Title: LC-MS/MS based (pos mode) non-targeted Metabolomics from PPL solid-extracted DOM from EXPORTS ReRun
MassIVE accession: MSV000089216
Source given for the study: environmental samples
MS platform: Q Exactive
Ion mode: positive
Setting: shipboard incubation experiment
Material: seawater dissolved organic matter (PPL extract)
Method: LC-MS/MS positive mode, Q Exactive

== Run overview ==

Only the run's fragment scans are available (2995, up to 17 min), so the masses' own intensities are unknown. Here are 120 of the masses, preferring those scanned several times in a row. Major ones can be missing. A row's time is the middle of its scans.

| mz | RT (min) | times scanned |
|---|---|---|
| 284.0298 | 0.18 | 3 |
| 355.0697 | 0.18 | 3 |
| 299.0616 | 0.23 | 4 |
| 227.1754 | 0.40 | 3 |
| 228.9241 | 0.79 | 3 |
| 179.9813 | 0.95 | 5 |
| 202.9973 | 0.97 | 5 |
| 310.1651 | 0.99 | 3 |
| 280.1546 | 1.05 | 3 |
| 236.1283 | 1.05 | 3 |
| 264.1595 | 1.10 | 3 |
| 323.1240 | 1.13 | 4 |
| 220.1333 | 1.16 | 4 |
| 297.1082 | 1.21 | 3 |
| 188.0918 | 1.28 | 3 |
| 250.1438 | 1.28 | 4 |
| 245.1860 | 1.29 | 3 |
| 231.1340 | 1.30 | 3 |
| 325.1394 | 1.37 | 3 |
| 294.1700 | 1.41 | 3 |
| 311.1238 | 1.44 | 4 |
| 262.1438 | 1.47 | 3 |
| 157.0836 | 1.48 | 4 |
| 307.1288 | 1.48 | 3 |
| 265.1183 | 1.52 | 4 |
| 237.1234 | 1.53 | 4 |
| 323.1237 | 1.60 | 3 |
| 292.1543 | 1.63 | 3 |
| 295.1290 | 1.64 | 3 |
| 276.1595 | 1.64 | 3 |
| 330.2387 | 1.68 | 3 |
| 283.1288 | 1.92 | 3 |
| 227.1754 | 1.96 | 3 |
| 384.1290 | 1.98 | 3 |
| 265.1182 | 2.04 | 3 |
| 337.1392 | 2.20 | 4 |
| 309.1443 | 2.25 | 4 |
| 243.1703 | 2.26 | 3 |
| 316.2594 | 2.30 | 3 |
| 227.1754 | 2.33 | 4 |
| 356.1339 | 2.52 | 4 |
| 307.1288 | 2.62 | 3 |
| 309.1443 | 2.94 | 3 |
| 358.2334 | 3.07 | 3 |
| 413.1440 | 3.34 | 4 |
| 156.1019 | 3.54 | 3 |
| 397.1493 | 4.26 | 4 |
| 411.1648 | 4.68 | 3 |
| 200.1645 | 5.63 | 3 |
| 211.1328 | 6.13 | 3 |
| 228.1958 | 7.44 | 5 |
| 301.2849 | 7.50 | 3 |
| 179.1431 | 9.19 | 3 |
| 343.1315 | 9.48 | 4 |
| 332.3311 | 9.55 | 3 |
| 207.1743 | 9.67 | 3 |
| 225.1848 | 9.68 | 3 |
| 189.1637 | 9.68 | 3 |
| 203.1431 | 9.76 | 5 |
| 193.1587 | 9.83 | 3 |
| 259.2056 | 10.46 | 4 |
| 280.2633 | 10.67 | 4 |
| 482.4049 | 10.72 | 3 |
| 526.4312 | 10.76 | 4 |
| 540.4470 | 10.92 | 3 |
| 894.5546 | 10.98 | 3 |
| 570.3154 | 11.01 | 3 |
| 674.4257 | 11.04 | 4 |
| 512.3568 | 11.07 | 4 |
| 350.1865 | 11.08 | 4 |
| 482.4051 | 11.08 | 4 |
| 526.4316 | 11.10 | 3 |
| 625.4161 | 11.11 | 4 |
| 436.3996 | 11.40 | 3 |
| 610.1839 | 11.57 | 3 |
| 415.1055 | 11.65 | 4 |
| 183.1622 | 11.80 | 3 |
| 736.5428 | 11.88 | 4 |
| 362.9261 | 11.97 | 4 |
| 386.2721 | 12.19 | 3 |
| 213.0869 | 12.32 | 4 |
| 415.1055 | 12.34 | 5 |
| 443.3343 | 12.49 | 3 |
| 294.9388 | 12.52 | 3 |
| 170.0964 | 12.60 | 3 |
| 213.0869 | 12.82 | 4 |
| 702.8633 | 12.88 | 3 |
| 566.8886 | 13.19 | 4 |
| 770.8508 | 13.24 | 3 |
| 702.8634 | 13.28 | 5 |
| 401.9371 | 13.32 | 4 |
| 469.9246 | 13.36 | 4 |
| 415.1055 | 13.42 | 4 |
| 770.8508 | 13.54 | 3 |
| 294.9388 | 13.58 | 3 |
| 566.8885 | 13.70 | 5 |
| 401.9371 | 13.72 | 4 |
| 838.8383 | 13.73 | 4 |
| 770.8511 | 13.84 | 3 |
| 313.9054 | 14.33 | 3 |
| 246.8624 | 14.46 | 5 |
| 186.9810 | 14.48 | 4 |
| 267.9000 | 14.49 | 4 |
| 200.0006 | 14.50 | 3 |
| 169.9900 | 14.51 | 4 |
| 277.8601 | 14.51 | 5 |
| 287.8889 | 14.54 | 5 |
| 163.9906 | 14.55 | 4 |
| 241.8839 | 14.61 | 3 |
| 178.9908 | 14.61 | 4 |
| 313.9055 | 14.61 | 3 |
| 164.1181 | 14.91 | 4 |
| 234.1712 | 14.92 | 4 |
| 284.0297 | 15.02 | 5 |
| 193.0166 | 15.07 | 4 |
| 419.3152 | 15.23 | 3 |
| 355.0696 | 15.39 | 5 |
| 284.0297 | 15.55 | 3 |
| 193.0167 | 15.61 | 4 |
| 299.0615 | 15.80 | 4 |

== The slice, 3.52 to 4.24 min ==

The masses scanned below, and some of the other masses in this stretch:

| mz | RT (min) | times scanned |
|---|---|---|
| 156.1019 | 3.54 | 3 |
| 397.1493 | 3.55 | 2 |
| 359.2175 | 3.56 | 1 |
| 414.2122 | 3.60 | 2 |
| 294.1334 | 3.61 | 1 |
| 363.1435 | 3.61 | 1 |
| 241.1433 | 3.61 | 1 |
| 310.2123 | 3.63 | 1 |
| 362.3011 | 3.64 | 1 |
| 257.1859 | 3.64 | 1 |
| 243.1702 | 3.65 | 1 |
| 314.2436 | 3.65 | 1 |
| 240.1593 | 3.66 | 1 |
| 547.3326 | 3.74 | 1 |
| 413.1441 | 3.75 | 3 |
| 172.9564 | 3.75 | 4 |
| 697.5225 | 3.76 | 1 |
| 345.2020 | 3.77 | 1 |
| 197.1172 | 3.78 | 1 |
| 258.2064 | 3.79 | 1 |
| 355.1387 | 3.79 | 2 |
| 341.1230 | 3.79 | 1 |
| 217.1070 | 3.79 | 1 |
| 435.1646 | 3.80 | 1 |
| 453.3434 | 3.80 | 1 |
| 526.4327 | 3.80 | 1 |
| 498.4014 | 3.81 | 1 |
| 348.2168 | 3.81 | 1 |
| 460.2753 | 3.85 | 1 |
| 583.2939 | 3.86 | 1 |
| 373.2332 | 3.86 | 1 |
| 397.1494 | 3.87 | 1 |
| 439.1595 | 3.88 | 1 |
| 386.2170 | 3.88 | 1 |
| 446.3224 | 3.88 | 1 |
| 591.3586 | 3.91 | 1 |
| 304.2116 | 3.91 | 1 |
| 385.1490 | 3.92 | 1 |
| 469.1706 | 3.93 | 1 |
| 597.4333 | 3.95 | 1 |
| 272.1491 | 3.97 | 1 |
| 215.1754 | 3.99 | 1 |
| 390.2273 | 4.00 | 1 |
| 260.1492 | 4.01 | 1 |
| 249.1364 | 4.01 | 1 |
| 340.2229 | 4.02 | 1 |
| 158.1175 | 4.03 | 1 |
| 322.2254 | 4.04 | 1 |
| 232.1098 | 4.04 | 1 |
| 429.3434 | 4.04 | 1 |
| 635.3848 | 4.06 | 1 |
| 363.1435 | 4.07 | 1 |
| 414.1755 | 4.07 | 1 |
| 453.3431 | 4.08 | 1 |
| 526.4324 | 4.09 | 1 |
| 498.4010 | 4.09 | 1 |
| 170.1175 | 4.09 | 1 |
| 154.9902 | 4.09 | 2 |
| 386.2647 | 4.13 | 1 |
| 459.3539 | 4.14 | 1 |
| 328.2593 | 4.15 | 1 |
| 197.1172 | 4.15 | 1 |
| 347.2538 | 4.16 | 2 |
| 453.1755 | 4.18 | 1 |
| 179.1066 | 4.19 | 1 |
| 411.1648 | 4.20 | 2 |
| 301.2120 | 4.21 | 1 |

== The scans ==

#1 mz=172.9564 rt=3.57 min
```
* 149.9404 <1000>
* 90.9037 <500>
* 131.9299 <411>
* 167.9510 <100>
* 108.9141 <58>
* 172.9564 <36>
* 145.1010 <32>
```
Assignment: Reads as inorganic or metal-containing ion.

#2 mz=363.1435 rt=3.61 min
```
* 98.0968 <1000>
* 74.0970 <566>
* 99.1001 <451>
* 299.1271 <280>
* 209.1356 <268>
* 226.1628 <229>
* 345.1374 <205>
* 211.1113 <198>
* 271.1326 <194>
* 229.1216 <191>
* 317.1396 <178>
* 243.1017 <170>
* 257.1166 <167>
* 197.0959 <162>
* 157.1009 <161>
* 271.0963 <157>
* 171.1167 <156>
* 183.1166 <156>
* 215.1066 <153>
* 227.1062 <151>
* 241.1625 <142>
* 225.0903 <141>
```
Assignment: C19H23O7+; most likely C19H22O7 as [M+H]+. No structure assigned.

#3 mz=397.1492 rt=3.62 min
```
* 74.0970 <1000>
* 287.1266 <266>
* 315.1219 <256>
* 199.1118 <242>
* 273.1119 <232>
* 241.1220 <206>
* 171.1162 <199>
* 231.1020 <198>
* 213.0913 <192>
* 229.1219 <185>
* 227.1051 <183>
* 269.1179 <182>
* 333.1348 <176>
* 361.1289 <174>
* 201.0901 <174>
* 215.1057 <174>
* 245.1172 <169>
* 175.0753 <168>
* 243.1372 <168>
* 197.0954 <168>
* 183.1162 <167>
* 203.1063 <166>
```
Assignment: C19H25O9+; most likely C19H24O9 as [M+H]+. No structure assigned.
Peak assignments: m/z 175.0753 C11H11O2+; m/z 199.1118 C14H15O+; m/z 203.1063 C13H15O2+; m/z 213.0913 C14H13O2+; m/z 229.1219 C15H17O2+; m/z 231.1020 C14H15O3+; m/z 241.1220 C16H17O2+; m/z 245.1172 C15H17O3+; m/z 269.1179 C17H17O3+; m/z 273.1119 C16H17O4+; m/z 333.1348 C18H21O6+ loss of CH2O2 + H2O; m/z 361.1289 C19H21O7+ loss of 2 H2O

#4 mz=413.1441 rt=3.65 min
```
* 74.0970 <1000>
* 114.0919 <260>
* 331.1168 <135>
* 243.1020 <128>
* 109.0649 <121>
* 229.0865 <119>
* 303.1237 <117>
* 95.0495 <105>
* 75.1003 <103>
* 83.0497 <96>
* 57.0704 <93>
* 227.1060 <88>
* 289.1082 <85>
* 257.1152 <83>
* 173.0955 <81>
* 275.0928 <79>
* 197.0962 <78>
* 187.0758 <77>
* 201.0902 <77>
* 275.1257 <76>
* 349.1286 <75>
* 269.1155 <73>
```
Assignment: The ion is C19H25O10+. This scan alone may not settle the call. Some main peaks are unassigned, so the spectrum may be mixed.

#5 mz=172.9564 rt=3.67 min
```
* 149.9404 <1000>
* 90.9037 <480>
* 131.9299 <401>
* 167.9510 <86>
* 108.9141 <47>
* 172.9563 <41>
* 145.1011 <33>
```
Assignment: Reads as inorganic or metal-containing ion.

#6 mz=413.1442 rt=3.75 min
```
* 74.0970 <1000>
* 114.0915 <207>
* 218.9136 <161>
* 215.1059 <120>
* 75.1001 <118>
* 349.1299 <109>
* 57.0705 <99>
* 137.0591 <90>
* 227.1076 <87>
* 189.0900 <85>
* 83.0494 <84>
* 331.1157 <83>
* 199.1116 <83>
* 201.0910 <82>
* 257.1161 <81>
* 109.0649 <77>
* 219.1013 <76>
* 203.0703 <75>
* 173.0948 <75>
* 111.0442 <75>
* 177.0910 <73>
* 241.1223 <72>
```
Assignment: C19H25O10+; most likely C19H24O10 as [M+H]+. No structure assigned. Some main peaks are unassigned, so the spectrum may be mixed.

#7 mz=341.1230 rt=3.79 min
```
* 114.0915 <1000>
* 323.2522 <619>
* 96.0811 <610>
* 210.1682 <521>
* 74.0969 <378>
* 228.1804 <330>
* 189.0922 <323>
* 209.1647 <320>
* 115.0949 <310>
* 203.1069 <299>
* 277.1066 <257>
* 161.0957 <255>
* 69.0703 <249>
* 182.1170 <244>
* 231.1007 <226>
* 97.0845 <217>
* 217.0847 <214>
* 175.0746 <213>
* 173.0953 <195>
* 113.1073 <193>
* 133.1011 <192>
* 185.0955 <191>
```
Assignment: Tentative composition C16H21O8+. This scan alone may not settle the call.

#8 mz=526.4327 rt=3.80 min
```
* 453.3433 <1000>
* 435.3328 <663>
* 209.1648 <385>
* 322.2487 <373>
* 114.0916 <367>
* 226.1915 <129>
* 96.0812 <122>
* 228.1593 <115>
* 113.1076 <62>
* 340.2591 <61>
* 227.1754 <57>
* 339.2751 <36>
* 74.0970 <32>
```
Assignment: Low-mass fragments fit 114.0916 C6H12NO+, 113.1076 C6H13N2+, 96.0812 C6H10N+.

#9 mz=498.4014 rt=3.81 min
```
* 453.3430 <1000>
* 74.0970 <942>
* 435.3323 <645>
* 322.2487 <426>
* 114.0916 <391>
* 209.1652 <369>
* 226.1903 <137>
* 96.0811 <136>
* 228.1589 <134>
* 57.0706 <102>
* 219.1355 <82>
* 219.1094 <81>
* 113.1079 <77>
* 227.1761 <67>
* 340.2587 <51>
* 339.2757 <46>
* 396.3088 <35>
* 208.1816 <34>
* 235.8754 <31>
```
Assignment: Low-mass fragments fit 114.0916 C6H12NO+, 113.1079 C6H13N2+, 96.0811 C6H10N+, 74.0970 C4H12N+.

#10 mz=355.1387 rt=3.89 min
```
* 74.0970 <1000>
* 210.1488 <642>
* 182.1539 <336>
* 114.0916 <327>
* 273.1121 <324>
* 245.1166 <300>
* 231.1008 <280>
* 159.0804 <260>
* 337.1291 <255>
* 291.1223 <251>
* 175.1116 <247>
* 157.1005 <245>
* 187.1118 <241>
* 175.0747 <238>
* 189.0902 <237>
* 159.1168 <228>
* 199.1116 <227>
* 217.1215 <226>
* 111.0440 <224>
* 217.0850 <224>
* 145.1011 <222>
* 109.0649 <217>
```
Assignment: The ion is C17H23O8+. This ion alone may not settle the call.

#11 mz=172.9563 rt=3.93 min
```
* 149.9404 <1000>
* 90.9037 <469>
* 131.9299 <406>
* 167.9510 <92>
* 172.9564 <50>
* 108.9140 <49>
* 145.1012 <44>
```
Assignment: Reads as inorganic or metal-containing ion.

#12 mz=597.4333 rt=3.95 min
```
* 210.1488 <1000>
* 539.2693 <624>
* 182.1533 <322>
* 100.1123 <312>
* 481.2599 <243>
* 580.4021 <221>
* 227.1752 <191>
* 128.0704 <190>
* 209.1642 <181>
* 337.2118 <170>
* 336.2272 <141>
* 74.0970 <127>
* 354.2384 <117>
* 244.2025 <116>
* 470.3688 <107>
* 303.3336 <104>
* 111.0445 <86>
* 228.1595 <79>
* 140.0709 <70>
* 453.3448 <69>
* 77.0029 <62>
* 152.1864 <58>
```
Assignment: C30H57N6O6+; most likely C30H56N6O6 as [M+H]+. No structure assigned.
Candidates for C30H56N6O6 [M+H]+, with the chance of each: 0.14 NC(=O)CCCCC(=O)NCCCCCCNC(=O)CCCCC(=O)NCCCCCCNC(=O)CCCCC(N)=O (in silico); 0.86 not listed
Peak assignments: m/z 74.0970 C4H12N+; m/z 100.1123 C6H14N+; m/z 111.0445 C6H7O2+; m/z 128.0704 C6H10NO2+; m/z 140.0709 C7H10NO2+; m/z 209.1642 C10H19N5+•; m/z 210.1488 C12H20NO2+; m/z 227.1752 C12H23N2O2+; m/z 228.1595 C12H22NO3+; m/z 244.2025 C12H26N3O2+; m/z 337.2118 C16H27N5O3+•; m/z 354.2384 C16H30N6O3+•; m/z 453.3448 C24H45N4O4+

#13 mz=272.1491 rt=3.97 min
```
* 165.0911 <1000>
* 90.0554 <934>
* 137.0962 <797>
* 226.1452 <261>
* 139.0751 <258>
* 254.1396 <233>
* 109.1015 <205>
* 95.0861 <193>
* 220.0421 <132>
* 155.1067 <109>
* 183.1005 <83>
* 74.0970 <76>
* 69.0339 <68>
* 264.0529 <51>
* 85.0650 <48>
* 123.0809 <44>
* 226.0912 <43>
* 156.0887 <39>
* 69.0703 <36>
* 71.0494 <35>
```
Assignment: A weak lead: FA 10:2;O2 amide of alanine, C13H21NO5, [M+H]+.
Peak assignments: m/z 69.0339 C4H5O+; m/z 74.0970 C4H12N+; m/z 85.0650 C5H9O+; m/z 90.0554 C3H8NO2+; m/z 95.0861 C7H11+; m/z 109.1015 C8H13+; m/z 123.0809 C8H11O+; m/z 137.0962 C9H13O+; m/z 139.0751 C8H11O2+; m/z 155.1067 C9H15O2+; m/z 165.0911 C10H13O2+; m/z 226.1452 C12H20NO3+ loss of CH2O2; m/z 254.1396 C13H20NO4+ loss of H2O

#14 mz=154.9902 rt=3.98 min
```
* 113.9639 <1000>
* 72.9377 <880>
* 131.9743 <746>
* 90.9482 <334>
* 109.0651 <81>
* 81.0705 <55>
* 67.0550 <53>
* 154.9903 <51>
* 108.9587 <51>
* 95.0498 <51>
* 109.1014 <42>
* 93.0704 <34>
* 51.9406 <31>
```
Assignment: Reads as inorganic or metal-containing ion.

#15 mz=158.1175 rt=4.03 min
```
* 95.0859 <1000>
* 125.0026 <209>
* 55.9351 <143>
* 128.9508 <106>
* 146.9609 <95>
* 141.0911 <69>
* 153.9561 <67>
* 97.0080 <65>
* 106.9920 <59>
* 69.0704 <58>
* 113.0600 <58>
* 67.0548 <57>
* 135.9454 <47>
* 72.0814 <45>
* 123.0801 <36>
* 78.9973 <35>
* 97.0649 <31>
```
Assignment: The ion is C8H16NO2+.
Peak assignments: m/z 67.0548 C5H7+ loss of C3H9NO2; m/z 69.0704 C5H9+ loss of C3H7NO2; m/z 72.0814 C4H10N+ loss of C4H6O2; m/z 95.0859 C7H11+ loss of CH5NO2; m/z 113.0600 C6H9O2+ loss of C2H7N; m/z 141.0911 C8H13O2+ loss of NH3

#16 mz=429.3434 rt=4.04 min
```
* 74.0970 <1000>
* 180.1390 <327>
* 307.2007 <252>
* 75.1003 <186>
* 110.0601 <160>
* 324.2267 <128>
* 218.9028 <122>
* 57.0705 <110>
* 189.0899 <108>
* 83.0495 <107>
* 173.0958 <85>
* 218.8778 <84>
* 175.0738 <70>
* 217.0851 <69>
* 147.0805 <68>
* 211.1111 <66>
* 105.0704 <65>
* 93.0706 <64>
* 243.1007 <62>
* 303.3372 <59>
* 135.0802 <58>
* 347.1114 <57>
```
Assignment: C22H45N4O4+; most likely C11H22N2O2 as [2M+H]+. No structure assigned. This ion alone may not settle the call.
Peak assignments: m/z 57.0705 C4H9+; m/z 74.0970 C4H12N+; m/z 83.0495 C5H7O+; m/z 93.0706 C7H9+; m/z 105.0704 C8H9+; m/z 110.0601 C6H8NO+; m/z 135.0802 C9H11O+; m/z 147.0805 C10H11O+; m/z 173.0958 C12H13O+; m/z 180.1390 C11H18NO+; m/z 189.0899 C10H11N3O+•

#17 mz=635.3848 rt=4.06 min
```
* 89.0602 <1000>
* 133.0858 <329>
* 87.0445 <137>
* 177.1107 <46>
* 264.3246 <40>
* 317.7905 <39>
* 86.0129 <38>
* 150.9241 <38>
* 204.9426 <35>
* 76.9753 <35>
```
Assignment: [M+H]+ of C28H58O15, probably HO-PEG14-OH, OCCOCCOCCOCCOCCOCCOCCOCCOCCOCCOCCOCCOCCOCCO.
Candidates for C28H58O15 [M+H]+, with the chance of each: 0.82 HO-PEG14-OH, OCCOCCOCCOCCOCCOCCOCCOCCOCCOCCOCCOCCOCCOCCO; 0.18 not listed
Peak assignments: m/z 87.0445 C4H7O2+; m/z 89.0602 C4H9O2+; m/z 133.0858 C6H13O3+

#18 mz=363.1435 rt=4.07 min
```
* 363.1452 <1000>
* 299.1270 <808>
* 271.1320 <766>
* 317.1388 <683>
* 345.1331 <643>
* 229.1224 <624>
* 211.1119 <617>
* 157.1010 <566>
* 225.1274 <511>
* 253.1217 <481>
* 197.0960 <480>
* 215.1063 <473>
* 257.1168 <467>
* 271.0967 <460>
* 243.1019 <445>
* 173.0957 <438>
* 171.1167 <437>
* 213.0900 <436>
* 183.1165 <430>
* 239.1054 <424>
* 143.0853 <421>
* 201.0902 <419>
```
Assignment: C19H23O7+; most likely C19H22O7 as [M+H]+. No structure assigned.
Candidates for C19H22O7 [M+H]+, with the chance of each: 0.12 Nagilactone C, CC(C)c1oc(=O)cc2c1C(O)C1OC(=O)C3(C)C(O)C4OC4C2(C)C13; 0.88 not listed
Peak assignments: m/z 143.0853 C11H11+; m/z 157.1010 C12H13+; m/z 171.1167 C13H15+; m/z 173.0957 C12H13O+; m/z 183.1165 C14H15+; m/z 197.0960 C14H13O+; m/z 211.1119 C15H15O+; m/z 215.1063 C14H15O2+; m/z 225.1274 C16H17O+; m/z 229.1224 C15H17O2+; m/z 243.1019 C15H15O3+; m/z 257.1168 C16H17O3+; m/z 271.0967 C16H15O4+ loss of C3H8O3; m/z 317.1388 C18H21O5+ loss of CH2O2; m/z 345.1331 C19H21O6+ loss of H2O; m/z 363.1452 precursor

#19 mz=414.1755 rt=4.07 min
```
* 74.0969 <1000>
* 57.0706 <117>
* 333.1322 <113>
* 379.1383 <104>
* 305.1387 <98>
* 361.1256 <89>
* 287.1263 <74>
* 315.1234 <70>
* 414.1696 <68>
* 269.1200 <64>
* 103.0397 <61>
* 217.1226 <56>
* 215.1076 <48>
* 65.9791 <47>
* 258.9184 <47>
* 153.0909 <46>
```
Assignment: The ion is C19H28NO9+.
Peak assignments: m/z 57.0706 C4H9+; m/z 103.0397 C4H7O3+; m/z 153.0909 C9H13O2+; m/z 215.1076 C14H15O2+; m/z 217.1226 C14H17O2+; m/z 305.1387 C17H21O5+; m/z 315.1234 C18H19O5+

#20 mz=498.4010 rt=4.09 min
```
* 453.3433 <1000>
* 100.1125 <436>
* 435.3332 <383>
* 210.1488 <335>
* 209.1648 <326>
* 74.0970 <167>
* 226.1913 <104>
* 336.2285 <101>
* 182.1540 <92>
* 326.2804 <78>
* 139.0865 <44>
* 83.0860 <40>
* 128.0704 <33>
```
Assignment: Mass differences fit C2H7N to 453.3433. Low-mass fragments fit 100.1125 C6H14N+, 74.0970 C4H12N+.

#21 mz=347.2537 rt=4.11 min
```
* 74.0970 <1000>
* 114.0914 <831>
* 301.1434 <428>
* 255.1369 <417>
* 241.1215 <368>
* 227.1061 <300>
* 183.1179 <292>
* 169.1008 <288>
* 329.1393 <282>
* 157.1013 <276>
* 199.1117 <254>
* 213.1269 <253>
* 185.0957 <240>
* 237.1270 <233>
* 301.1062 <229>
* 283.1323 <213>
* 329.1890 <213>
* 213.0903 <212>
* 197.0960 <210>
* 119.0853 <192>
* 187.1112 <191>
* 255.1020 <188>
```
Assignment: Tentative composition C17H35N2O5+. This scan alone may not settle the call.

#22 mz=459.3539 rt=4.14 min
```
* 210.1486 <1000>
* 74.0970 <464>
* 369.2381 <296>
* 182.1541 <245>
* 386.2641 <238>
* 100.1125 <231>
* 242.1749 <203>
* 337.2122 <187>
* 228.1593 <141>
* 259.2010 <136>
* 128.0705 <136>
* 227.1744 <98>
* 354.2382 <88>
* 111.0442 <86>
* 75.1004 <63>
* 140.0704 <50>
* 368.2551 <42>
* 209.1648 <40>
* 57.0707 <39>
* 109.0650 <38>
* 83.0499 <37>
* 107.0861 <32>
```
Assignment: Formula candidates: C23H47N4O5+, score 0.09. Low-mass fragments fit 128.0705 C6H10NO2+, 111.0442 C6H7O2+, 100.1125 C6H14N+, 74.0970 C4H12N+.

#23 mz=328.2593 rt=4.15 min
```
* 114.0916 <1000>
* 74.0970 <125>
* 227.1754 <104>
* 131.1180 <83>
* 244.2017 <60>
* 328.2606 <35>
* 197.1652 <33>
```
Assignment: C17H34N3O3+; most likely C17H33N3O3 as [M+H]+. No structure assigned. Class: Fatty Acyls.
Candidates for C17H33N3O3 [M+H]+, with the chance of each: 0.15 CCCCC(=O)NCCCCCC(=O)NCCCCCC(N)=O (in silico); 0.85 not listed
Peak assignments: m/z 74.0970 C4H12N+; m/z 114.0916 C6H12NO+; m/z 131.1180 C6H15N2O+; m/z 227.1754 C12H23N2O2+; m/z 244.2017 C12H26N3O2+ loss of C5H8O; m/z 328.2606 precursor

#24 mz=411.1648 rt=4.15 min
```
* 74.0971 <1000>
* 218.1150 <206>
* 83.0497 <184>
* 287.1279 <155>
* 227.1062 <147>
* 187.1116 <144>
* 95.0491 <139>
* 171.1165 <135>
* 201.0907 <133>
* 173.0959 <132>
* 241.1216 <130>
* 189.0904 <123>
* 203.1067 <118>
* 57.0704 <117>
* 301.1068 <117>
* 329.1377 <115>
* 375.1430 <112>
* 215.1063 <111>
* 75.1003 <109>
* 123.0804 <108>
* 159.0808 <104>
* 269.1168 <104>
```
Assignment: C20H27O9+; most likely C20H26O9 as [M+H]+. No structure assigned.
Peak assignments: m/z 57.0704 C4H9+; m/z 83.0497 C5H7O+; m/z 95.0491 C6H7O+; m/z 123.0804 C8H11O+; m/z 159.0808 C11H11O+; m/z 171.1165 C13H15+; m/z 173.0959 C12H13O+; m/z 187.1116 C13H15O+; m/z 201.0907 C13H13O2+; m/z 203.1067 C13H15O2+; m/z 215.1063 C14H15O2+; m/z 227.1062 C15H15O2+; m/z 287.1279 C17H19O4+; m/z 301.1068 C17H17O5+

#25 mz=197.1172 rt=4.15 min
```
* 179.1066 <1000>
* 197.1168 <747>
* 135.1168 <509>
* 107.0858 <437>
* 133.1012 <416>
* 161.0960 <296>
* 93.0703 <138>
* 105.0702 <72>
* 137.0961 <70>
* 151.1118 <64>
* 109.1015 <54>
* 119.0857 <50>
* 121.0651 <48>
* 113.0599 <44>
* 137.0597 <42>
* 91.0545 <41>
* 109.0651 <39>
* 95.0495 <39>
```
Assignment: Level 2: Loliolide | C11H16O3 | [M+H]+ | CC1(C)CC(O)CC2(C)OC(=O)C=C12.
Peak assignments: m/z 91.0545 C7H7+; m/z 93.0703 C7H9+; m/z 95.0495 C6H7O+; m/z 105.0702 C8H9+ loss of C3H8O3; m/z 107.0858 C8H11+ loss of C3H6O3; m/z 109.0651 C7H9O+ loss of C4H8O2; m/z 109.1015 C8H13+ loss of C3H4O3; m/z 113.0599 C6H9O2+ loss of C5H8O; m/z 119.0857 C9H11+ loss of C2H6O3; m/z 121.0651 C8H9O+ loss of C3H8O2; m/z 133.1012 C10H13+ loss of CH2O2 + H2O; m/z 135.1168 C10H15+ loss of CH2O3; m/z 137.0597 C8H9O2+ loss of C3H8O; m/z 137.0961 C9H13O+ loss of C2H4O2; m/z 151.1118 C10H15O+ loss of CH2O2; m/z 161.0960 C11H13O+ loss of 2 H2O; m/z 179.1066 C11H15O2+ loss of H2O; m/z 197.1168 precursor

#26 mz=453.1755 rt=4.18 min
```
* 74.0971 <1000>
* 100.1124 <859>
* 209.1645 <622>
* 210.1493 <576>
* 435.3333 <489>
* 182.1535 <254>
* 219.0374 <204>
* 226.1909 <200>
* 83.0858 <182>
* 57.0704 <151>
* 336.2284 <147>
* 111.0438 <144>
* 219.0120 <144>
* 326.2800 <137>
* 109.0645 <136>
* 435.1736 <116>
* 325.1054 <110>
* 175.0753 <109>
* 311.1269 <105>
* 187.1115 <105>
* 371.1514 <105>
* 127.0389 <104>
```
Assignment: Tentative composition C22H29O10+. This scan alone may not settle the call. Some main peaks are unassigned, so the spectrum may be mixed.

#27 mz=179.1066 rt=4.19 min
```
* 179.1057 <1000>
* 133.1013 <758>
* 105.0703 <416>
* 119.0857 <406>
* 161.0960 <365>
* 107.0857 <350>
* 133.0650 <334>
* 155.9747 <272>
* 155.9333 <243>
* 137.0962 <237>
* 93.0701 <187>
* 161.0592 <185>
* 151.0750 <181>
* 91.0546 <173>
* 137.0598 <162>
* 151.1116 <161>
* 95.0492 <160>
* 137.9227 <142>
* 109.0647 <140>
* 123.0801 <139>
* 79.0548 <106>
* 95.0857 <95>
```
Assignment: Elutes with scan 25, and the two masses fit one molecule, C11H16O3, as [M+H]+ there and [M+H-H2O]+ here. That would make the ion C11H15O2+.
Candidates, with the chance of each: 0.19 Loliolide, CC1(C)CC(O)CC2(C)OC(=O)C=C12 as [M+H-H2O]+; 0.04 4a,7-dimethyl-6,8a-dihydro-5H-chromen-2-one, CC1=CC2OC(=O)C=CC2(C)CC1 as [M+H]+; 0.77 not listed
Peak assignments: m/z 79.0548 C6H7+; m/z 91.0546 C7H7+ loss of C4H8O2; m/z 93.0701 C7H9+ loss of C4H6O2; m/z 95.0492 C6H7O+ loss of C5H8O; m/z 95.0857 C7H11+ loss of C4H4O2; m/z 105.0703 C8H9+ loss of C3H6O2; m/z 107.0857 C8H11+ loss of C3H4O2; m/z 109.0647 C7H9O+ loss of C4H6O; m/z 119.0857 C9H11+ loss of C2H4O2; m/z 123.0801 C8H11O+ loss of C3H4O; m/z 133.0650 C9H9O+ loss of C2H6O; m/z 133.1013 C10H13+ loss of CH2O2; m/z 137.0598 C8H9O2+ loss of C3H6; m/z 137.0962 C9H13O+ loss of C2H2O; m/z 151.0750 C9H11O2+ loss of C2H4; m/z 151.1116 C10H15O+ loss of CO; m/z 161.0960 C11H13O+ loss of H2O; m/z 179.1057 precursor

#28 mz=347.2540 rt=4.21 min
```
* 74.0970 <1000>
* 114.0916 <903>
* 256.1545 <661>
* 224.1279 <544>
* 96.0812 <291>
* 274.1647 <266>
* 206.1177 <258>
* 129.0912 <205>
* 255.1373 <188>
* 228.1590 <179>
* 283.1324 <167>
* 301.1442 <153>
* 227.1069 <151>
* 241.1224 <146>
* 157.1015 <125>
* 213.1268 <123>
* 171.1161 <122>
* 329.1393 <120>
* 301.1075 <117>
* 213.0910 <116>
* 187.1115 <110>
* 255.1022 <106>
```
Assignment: C17H35N2O5+; most likely C17H31NO5 as [M+NH4]+. No structure assigned.
Peak assignments: m/z 74.0970 C4H12N+; m/z 96.0812 C6H10N+; m/z 114.0916 C6H12NO+; m/z 129.0912 C7H13O2+; m/z 157.1015 C12H13+; m/z 187.1115 C13H15O+; m/z 228.1590 C12H22NO3+; m/z 274.1647 C13H24NO5+ loss of C4H11N

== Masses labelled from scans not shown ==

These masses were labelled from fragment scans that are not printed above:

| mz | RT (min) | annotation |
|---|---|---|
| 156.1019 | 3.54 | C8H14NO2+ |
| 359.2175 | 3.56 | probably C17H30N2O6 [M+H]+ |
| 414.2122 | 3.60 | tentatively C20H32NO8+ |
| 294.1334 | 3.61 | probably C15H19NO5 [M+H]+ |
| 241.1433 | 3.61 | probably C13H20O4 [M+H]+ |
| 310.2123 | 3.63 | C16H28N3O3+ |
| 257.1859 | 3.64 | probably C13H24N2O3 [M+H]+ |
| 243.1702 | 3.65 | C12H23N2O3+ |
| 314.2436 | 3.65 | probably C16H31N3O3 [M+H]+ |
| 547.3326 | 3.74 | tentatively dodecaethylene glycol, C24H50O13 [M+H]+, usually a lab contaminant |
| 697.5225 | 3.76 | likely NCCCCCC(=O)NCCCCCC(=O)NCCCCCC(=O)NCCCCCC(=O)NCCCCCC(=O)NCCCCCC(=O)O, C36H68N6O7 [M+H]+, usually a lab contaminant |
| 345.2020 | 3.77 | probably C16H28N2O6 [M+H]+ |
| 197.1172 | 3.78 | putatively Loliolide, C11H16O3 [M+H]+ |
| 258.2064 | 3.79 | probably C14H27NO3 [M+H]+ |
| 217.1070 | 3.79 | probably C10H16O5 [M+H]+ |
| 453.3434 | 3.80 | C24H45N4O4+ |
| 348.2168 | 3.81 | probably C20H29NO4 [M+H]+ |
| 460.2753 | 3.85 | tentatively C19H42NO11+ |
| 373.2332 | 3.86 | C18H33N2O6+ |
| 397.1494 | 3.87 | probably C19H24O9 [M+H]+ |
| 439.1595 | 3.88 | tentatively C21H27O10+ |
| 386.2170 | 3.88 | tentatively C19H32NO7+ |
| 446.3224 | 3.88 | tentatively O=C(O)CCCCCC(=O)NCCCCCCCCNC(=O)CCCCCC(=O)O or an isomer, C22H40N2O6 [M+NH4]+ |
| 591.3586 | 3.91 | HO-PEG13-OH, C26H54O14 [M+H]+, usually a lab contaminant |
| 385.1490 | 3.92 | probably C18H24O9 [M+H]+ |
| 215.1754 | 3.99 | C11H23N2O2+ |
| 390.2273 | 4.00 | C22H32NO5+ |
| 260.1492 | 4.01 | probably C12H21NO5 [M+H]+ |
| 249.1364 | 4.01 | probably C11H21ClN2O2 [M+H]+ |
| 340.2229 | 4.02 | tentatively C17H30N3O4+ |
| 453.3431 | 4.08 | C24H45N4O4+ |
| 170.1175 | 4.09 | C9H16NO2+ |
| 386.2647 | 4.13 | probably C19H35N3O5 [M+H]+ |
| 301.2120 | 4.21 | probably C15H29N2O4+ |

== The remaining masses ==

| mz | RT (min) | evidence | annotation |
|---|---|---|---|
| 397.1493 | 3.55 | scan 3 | probably C19H24O9 [M+H]+ |
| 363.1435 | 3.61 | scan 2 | probably C19H22O7 [M+H]+ |
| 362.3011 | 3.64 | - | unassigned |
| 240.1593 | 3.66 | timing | probably [M+H-NH3]+ of the molecule that gives 257.1859 (C13H24N2O3) |
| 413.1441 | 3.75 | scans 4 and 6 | probably C19H24O10 [M+H]+ (the spectrum may be mixed) |
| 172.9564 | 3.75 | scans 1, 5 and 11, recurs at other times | probably an inorganic or metal-containing ion (perhaps background, or a peak's tail) |
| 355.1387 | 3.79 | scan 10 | probably C17H23O8+ |
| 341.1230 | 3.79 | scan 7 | tentatively C16H21O8+ |
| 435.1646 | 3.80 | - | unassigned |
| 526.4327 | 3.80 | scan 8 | unassigned |
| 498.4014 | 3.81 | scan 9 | unassigned |
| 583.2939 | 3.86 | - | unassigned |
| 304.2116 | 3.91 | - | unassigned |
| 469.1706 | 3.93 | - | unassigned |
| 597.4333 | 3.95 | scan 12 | probably C30H56N6O6 [M+H]+ |
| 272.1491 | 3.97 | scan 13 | tentatively FA 10:2;O2 amide of alanine, C13H21NO5 [M+H]+ |
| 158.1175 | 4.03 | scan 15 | C8H16NO2+ |
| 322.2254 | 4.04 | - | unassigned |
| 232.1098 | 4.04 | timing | probably [M+H-NH3]+ of the molecule that gives 249.1364 (C11H21ClN2O2) |
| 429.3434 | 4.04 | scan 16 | probably C11H22N2O2 [2M+H]+ |
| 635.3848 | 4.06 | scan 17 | likely HO-PEG14-OH, C28H58O15 [M+H]+, usually a lab contaminant |
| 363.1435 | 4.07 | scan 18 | probably C19H22O7 [M+H]+ |
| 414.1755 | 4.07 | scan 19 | C19H28NO9+ |
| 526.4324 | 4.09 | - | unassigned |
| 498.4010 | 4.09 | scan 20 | unassigned |
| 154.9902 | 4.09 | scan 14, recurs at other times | probably an inorganic or metal-containing ion (perhaps background, or a peak's tail) |
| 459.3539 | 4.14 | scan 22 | unassigned |
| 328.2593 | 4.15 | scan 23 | probably C17H33N3O3 [M+H]+ |
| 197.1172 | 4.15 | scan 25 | putatively Loliolide, C11H16O3 [M+H]+ |
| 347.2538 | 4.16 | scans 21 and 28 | probably C17H31NO5 [M+NH4]+ |
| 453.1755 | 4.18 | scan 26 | tentatively C22H29O10+ (the spectrum may be mixed) |
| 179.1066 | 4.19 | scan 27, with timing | probably [M+H-H2O]+ of the molecule that gives 197.1172 (putatively Loliolide) |
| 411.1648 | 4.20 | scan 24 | probably C20H26O9 [M+H]+ |

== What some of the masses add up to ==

- At 3.64 min, 2 masses probably come from one molecule, C13H24N2O3: 257.1859 [M+H]+ and 240.1593 [M+H-NH3]+.
- At 4.01 min, 2 masses probably come from one molecule, C11H21ClN2O2: 249.1364 [M+H]+ and 232.1098 [M+H-NH3]+.
- At 4.15 min, 2 masses probably come from one molecule, putatively Loliolide (C11H16O3): 197.1172 [M+H]+ and 179.1066 [M+H-H2O]+.